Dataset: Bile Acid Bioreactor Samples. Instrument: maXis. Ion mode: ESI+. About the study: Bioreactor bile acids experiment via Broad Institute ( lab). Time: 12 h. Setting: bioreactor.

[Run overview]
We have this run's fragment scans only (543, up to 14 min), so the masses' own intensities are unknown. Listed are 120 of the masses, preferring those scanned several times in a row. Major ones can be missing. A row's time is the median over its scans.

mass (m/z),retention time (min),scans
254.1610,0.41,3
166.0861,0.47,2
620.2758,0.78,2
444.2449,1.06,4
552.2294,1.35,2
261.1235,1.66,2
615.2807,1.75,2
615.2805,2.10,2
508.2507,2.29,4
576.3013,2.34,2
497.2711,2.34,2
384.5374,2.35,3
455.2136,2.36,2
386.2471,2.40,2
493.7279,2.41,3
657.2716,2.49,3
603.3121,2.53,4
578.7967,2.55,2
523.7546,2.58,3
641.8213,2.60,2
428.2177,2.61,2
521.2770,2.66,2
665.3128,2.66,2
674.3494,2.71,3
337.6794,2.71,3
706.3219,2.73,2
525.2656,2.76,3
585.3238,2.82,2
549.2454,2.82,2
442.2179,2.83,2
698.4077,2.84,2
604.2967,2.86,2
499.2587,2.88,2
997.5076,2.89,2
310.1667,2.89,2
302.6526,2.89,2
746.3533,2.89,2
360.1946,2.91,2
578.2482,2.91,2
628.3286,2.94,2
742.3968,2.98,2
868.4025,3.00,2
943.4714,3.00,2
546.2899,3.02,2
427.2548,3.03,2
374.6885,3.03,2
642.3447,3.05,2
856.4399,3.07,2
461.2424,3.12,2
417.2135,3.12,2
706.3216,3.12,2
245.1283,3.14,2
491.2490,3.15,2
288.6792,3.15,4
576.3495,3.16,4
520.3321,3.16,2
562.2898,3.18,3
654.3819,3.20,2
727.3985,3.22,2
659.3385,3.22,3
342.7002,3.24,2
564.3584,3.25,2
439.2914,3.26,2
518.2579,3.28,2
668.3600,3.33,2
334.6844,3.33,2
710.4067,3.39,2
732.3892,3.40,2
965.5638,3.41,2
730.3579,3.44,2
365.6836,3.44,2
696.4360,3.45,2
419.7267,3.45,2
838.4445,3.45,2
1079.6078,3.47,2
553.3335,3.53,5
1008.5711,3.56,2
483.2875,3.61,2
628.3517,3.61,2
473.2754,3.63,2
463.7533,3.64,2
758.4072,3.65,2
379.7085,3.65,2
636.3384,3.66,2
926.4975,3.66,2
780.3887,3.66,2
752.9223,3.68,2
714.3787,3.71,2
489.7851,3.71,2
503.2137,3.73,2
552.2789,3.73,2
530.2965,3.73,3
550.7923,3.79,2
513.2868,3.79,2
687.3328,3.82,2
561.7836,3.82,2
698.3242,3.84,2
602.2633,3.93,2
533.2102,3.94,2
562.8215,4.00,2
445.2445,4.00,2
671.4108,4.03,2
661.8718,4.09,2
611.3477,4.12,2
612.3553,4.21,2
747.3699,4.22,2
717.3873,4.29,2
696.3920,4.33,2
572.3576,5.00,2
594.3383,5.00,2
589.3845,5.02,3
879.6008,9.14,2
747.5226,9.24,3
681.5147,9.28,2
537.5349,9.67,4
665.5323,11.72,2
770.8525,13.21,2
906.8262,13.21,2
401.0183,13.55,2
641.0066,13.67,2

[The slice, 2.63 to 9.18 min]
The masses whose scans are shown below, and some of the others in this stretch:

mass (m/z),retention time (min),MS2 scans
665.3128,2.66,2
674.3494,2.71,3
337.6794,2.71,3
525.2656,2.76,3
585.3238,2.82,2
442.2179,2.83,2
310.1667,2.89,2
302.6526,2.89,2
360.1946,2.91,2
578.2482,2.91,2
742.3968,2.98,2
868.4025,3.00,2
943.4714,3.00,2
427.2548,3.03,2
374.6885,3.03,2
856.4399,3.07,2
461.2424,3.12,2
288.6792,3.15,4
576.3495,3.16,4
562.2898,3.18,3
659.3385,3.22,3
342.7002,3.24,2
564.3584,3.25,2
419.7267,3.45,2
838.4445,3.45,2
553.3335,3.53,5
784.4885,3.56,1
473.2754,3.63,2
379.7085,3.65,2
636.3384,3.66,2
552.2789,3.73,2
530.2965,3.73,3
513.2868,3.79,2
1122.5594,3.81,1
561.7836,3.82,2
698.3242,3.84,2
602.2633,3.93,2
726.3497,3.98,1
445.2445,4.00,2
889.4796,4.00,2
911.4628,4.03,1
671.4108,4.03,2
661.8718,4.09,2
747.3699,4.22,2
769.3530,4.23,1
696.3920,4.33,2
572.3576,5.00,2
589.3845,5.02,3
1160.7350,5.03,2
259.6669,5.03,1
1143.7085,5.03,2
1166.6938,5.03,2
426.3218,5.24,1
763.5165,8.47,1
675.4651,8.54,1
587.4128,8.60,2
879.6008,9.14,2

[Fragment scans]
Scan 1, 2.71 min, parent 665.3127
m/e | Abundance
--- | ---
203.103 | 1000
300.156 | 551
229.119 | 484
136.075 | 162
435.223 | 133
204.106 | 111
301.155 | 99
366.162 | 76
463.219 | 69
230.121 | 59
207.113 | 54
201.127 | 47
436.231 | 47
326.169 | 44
C30H45N6O11+; most likely C30H44N6O11 as [M+H]+. No structure assigned. Class: Polypeptides.
Possible structures for C30H44N6O11 [M+H]+ (probability):
CC(C)CC(N)C(=O)NC(CC(=O)O)C(=O)NC(C)C(=O)NC(Cc1ccc(O)cc1)C(=O)N1CCCC1C(=O)NC(CO)C(=O)O (in silico): 0.17
other: 0.83
Peak formulas, by exact mass:
136.075 C8H10NO+
201.127 C14H17O+
207.113 C11H15N2O2+

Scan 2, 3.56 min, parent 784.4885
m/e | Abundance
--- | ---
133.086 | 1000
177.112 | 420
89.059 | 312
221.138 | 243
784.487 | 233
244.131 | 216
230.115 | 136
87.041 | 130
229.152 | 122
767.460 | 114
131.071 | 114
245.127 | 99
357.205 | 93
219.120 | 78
C34H70O18, seen as [M+NH4]+; assigned to HO-PEG17-OH, OCCOCCOCCOCCOCCOCCOCCOCCOCCOCCOCCOCCOCCOCCOCCOCCOCCO.
Possible structures for C34H70O18 [M+NH4]+ (probability):
HO-PEG17-OH, OCCOCCOCCOCCOCCOCCOCCOCCOCCOCCOCCOCCOCCOCCOCCOCCOCCO: 1.00
other: 0.00
Peak formulas, by exact mass:
89.059 C4H9O2+ from *CCOCCO
131.071 C6H11O3+
133.086 C6H13O3+ from *CCOCCOCCO
177.112 C8H17O4+ from *CCOCCOCCOCCO
221.138 C10H21O5+ from *CCOCCOCCOCCOCCO
230.115 C14H16NO2+
357.205 C22H29O4+
767.460 C34H71O18+ (NH3 lost)
784.487 precursor

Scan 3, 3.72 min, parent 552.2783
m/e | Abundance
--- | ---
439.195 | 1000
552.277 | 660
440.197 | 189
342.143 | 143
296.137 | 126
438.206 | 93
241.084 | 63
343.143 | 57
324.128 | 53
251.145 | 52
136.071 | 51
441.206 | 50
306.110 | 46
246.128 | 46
C27H39N5NaO6+; most likely C27H39N5O6 as [M+Na]+. No structure assigned. Class: Polypeptides.
Possible structures for C27H39N5O6 [M+Na]+ (probability):
CCC(C)C(NC(=O)C1CCCN1C(=O)C(Cc1ccccc1)NC(=O)C1CCCN1C(=O)CN)C(=O)O: 0.48
CC(C)CC(NC(=O)C1CCCN1C(=O)C(Cc1ccccc1)NC(=O)C1CCCN1C(=O)CN)C(=O)O: 0.11
other: 0.41

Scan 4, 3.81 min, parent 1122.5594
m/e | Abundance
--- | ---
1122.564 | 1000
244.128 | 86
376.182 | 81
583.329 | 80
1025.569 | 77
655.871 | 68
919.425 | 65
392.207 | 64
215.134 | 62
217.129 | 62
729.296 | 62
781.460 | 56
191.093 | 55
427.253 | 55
C55H77N11NaO13+; most likely C55H77N11O13 as [M+Na]+. No structure assigned. Another ion of the same compound would help confirm this.

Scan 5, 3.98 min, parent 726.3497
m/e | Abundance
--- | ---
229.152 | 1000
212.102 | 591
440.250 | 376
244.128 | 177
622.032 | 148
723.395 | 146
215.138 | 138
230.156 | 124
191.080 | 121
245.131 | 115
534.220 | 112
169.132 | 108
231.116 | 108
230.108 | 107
Not annotated.

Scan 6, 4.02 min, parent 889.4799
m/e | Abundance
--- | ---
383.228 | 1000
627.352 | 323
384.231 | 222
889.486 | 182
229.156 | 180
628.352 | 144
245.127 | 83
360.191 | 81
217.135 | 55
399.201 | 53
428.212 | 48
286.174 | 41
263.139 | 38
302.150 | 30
[M+H]+ of C46H64N8O10; a weak lead is CCC(C)C(NC(=O)C1CCCN1C(=O)CNC(=O)C1CCCN1C(=O)C(Cc1ccccc1)NC(=O)C1CCCN1C(=O)C(Cc1ccc(O)cc1)NC(=O)C(N)C(C)C)C(=O)O or something close to it. Class: Carboxylic acids and derivatives.
Possible structures for C46H64N8O10 [M+H]+ (probability):
CCC(C)C(NC(=O)C1CCCN1C(=O)CNC(=O)C1CCCN1C(=O)C(Cc1ccccc1)NC(=O)C1CCCN1C(=O)C(Cc1ccc(O)cc1)NC(=O)C(N)C(C)C)C(=O)O: 0.38
other: 0.62
Peak formulas, by exact mass:
217.135 C13H17N2O+
229.156 C11H21N2O3+
889.486 precursor

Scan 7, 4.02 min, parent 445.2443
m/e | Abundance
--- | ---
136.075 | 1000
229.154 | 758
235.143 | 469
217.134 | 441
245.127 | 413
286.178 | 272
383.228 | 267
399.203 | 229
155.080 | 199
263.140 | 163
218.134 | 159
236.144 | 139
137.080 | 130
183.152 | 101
Neutral losses: C2H6O to 399.203.

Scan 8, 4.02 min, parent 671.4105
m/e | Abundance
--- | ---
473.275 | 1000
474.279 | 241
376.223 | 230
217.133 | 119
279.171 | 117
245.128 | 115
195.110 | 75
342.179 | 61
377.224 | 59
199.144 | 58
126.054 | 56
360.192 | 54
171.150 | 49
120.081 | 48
[M+H]+ of C35H54N6O7; a weak lead is CC(C)CC(NC(=O)C(Cc1ccccc1)NC(=O)C1CCCN1C(=O)C1CCCN1C(=O)C(NC(=O)C(N)C(C)C)C(C)C)C(=O)O or something close to it. Class: Polypeptides.
Peak formulas, by exact mass:
120.081 C8H10N+
171.150 C9H19N2O+
199.144 C10H19N2O2+
217.133 C13H17N2O+
245.128 C14H17N2O2+
279.171 C15H23N2O3+

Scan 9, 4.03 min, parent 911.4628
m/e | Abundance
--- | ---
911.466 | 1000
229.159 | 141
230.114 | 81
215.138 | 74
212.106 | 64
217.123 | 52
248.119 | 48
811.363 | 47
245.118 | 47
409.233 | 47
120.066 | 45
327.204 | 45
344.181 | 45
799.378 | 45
Comes out with scan 6, and the two masses fit one molecule, C46H64N8O10, as [M+H]+ there and [M+Na]+ here. [M+Na]+ of C46H64N8O10; a weak lead is CCC(C)C(NC(=O)C1CCCN1C(=O)CNC(=O)C1CCCN1C(=O)C(Cc1ccccc1)NC(=O)C1CCCN1C(=O)C(Cc1ccc(O)cc1)NC(=O)C(N)C(C)C)C(=O)O or something close to it. Class: Carboxylic acids and derivatives. Another ion of the same compound would help confirm this.
Peak formulas, by exact mass:
120.066 C4H10NO3+
217.123 C14H17O2+
811.363 C41H52N6NaO10+
911.466 precursor

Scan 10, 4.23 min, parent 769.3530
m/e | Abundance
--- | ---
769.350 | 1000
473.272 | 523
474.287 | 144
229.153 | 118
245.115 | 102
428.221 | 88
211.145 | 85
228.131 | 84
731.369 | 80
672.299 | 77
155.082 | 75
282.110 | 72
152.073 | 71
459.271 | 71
C39H50N6NaO9+; most likely C39H50N6O9 as [M+Na]+. No structure assigned. Class: Polypeptides. Another ion of the same compound would help confirm this.

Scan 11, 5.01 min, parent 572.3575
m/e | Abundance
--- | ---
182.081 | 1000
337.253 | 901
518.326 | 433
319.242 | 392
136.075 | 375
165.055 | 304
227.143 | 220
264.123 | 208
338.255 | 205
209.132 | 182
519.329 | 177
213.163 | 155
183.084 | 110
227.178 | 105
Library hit: Tyr-CA; C33H49NO7; [M+H]+; c1(CC(NC(=O)CCC(C)C2CCC3C4C(O)CC5CC(O)CCC5(C)C4CC(O)C23C)C(=O)O)ccc(O)cc1. A positional isomer or stereoisomer could give the same spectrum.
Peak formulas, by exact mass:
136.075 C8H10NO+ tyrosine immonium
165.055 C9H9O3+ from *C(Cc1ccc(O)cc1)C(=O)O
182.081 C9H12NO3+ from *NC(Cc1ccc(O)cc1)C(=O)O
209.132 C16H17+
213.163 C16H21+
227.143 C16H19O+
227.178 C17H23+
264.123 C14H18NO4+ from *C(C)CCC(=O)NC(Cc1ccc(O)cc1)C(=O)O
319.242 C24H31+
337.253 C24H33O+
518.326 C33H44NO4+ (3 H2O lost)

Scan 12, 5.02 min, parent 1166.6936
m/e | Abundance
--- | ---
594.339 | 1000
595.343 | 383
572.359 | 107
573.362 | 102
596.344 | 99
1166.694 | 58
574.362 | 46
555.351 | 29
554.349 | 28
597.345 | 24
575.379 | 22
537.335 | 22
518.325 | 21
Ion formula probably C66H98N2NaO14+. The selected precursor is its M+1 isotope peak.

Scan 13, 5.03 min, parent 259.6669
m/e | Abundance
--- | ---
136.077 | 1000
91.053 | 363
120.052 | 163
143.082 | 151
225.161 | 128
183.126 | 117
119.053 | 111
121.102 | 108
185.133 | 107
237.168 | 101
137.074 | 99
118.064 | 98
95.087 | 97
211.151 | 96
Unknown.

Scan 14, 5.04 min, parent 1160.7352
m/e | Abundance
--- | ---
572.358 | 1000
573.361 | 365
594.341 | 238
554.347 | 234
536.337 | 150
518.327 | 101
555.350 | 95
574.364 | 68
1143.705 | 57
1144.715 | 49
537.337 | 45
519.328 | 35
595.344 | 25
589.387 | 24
Comes out with scan 11, and together they fit one molecule, C33H49NO7, as [M+H]+ there and [2M+NH4]+ here. The ion is then C66H102N3O14+.

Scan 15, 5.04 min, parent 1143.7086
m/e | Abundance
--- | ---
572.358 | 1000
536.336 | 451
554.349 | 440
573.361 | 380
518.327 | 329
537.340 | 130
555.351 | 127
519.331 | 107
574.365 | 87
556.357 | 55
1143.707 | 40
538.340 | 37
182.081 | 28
Appears at about the same time as scan 11, and the two masses fit one molecule, C33H49NO7, as [M+H]+ there and [2M+H]+ here. So this ion is probably C66H99N2O14+.

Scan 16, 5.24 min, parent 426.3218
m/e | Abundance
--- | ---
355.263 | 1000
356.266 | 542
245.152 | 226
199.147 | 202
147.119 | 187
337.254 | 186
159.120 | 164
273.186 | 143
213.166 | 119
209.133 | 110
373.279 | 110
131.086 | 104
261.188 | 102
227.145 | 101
C24H44NO5+; most likely C24H40O5 as [M+NH4]+. No structure assigned. Class: Steroids and steroid derivatives. A better scan would help confirm this.
Possible structures for C24H40O5 [M+NH4]+ (probability):
1beta,3alpha,7alpha-Trihydroxy-5beta-cholan-24-oic Acid, CC(CCC(=O)O)C1CCC2C3C(O)CC4CC(O)CC(O)C4(C)C3CCC12C: 0.04
avicholic acid, CC(CCC(=O)O)C1C(O)CC2C3C(O)CC4CC(O)CCC4(C)C3CCC21C: 0.03
cholic acid, CC(CCC(=O)O)C1CCC2C3C(O)CC4CC(O)CCC4(C)C3CC(O)C12C: 0.03
other: 0.90
Peak formulas, by exact mass:
131.086 C10H11+
199.147 C15H19+
209.133 C16H17+
227.145 C16H19O+
337.254 C24H33O+
355.263 C24H35O2+

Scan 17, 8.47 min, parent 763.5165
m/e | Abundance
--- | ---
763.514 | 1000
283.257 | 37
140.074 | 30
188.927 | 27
Ion formula probably C38H76NaO13+. A better scan would help confirm this.

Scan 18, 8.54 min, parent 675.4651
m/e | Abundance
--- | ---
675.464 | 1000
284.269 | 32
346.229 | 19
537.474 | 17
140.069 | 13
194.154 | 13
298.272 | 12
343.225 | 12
[M+Na]+ of C34H68O11; a weak lead is CCCCCCCCCCCCCCCC(=O)OCCOCCOCCOCCOCCOCCOCCOCCOCCO or something close to it. Class: Fatty Acyls. Another ion of the same compound would help confirm this.

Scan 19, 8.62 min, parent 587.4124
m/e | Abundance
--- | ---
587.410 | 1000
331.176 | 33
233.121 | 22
Likely CCCCCCCCCCCCCCCC(=O)OCCOCCOCCOCCOCCOCCOCCO or a close isomer (C30H60O9, [M+Na]+). Another ion of the same compound would help confirm this.
Peak formulas, by exact mass:
331.176 C14H28NaO7+
587.410 precursor

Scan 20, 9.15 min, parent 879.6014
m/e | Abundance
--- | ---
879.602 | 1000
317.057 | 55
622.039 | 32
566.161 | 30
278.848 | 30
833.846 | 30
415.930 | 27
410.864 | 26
Ion formula probably C44H88NaO15+. Another ion of the same compound would help confirm this.

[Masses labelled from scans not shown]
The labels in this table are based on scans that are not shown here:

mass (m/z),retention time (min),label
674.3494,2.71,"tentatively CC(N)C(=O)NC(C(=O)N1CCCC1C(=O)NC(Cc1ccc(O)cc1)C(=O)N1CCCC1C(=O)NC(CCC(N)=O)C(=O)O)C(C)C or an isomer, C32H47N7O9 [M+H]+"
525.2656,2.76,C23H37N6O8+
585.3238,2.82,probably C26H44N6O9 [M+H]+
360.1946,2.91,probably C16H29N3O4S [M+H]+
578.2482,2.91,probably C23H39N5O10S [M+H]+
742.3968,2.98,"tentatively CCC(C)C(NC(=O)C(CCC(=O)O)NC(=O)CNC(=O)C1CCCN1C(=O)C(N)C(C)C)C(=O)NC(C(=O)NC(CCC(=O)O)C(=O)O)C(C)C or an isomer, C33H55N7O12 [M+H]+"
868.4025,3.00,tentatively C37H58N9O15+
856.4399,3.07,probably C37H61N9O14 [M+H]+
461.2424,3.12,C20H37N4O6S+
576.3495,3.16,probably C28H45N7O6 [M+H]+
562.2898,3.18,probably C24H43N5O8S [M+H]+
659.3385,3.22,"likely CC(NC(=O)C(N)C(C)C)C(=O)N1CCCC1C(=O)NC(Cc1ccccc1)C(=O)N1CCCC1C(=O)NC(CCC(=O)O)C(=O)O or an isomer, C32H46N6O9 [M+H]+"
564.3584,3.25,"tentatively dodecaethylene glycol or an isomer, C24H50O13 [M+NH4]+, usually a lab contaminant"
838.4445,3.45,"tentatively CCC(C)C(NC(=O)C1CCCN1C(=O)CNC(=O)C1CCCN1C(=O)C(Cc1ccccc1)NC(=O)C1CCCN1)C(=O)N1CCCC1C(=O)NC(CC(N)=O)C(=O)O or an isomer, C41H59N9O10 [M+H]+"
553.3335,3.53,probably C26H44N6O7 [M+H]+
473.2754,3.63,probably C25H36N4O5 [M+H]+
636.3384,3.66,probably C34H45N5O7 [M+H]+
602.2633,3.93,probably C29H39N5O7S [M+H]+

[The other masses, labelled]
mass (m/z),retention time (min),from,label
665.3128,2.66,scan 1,probably C30H44N6O11 [M+H]+
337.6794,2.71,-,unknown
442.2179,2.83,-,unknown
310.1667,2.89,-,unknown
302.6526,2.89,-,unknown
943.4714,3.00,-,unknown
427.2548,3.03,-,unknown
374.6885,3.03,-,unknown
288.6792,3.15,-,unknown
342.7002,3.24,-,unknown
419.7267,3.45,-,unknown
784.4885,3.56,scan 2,"HO-PEG17-OH, C34H70O18 [M+NH4]+, usually a lab contaminant"
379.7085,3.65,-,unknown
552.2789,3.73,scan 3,probably C27H39N5O6 [M+Na]+
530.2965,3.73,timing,probably [M+H]+ of the molecule that gives 552.2789 (C27H39N5O6)
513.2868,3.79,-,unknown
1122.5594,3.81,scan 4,probably C55H77N11O13 [M+Na]+
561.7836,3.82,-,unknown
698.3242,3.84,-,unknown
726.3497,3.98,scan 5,unknown
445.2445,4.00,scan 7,unknown
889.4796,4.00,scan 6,"tentatively CCC(C)C(NC(=O)C1CCCN1C(=O)CNC(=O)C1CCCN1C(=O)C(Cc1ccccc1)NC(=O)C1CCCN1C(=O)C(Cc1ccc(O)cc1)NC(=O)C(N)C(C)C)C(=O)O or an isomer, C46H64N8O10 [M+H]+"
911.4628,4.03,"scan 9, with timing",probably [M+Na]+ of the molecule that gives 889.4796 (C46H64N8O10)
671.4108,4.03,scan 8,"tentatively CC(C)CC(NC(=O)C(Cc1ccccc1)NC(=O)C1CCCN1C(=O)C1CCCN1C(=O)C(NC(=O)C(N)C(C)C)C(C)C)C(=O)O or an isomer, C35H54N6O7 [M+H]+"
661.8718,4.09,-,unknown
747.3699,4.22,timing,probably [M+H]+ of the molecule that gives 769.3530 (C39H50N6O9)
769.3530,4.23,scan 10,probably C39H50N6O9 [M+Na]+
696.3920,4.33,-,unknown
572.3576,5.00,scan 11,"putatively Tyr-CA, C33H49NO7 [M+H]+"
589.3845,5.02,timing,probably [M+NH4]+ of the molecule that gives 572.3576 (putatively Tyr-CA)
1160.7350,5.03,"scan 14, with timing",probably [2M+NH4]+ of the molecule that gives 572.3576 (putatively Tyr-CA)
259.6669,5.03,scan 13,unknown
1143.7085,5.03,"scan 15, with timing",probably [2M+H]+ of the molecule that gives 572.3576 (putatively Tyr-CA)
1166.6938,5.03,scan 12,perhaps an isotope peak of C66H98N2NaO14+
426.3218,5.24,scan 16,probably C24H40O5 [M+NH4]+
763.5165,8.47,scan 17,tentatively C38H76NaO13+
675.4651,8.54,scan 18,"tentatively CCCCCCCCCCCCCCCC(=O)OCCOCCOCCOCCOCCOCCOCCOCCOCCO or an isomer, C34H68O11 [M+Na]+, usually a lab contaminant"
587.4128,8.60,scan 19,"likely CCCCCCCCCCCCCCCC(=O)OCCOCCOCCOCCOCCOCCOCCO or an isomer, C30H60O9 [M+Na]+, usually a lab contaminant"
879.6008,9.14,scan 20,tentatively C44H88NaO15+

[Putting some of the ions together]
- At 3.73 min, 2 masses probably come from one molecule, C27H39N5O6: 552.2789 [M+Na]+ and 530.2965 [M+H]+.
- At 4.00 min, 2 masses probably come from one molecule, tentatively CCC(C)C(NC(=O)C1CCCN1C(=O)CNC(=O)C1CCCN1C(=O)C(Cc1ccccc1)NC(=O)C1CCCN1C(=O)C(Cc1ccc(O)cc1)NC(=O)C(N)C(C)C)C(=O)O or an isomer (C46H64N8O10): 889.4796 [M+H]+ and 911.4628 [M+Na]+.
- At 4.23 min, 2 masses probably come from one molecule, C39H50N6O9: 769.3530 [M+Na]+ and 747.3699 [M+H]+.
- At 5.00 min, 4 masses probably come from one molecule, putatively Tyr-CA (C33H49NO7): 572.3576 [M+H]+, 589.3845 [M+NH4]+, 1143.7085 [2M+H]+ and 1160.7350 [2M+NH4]+.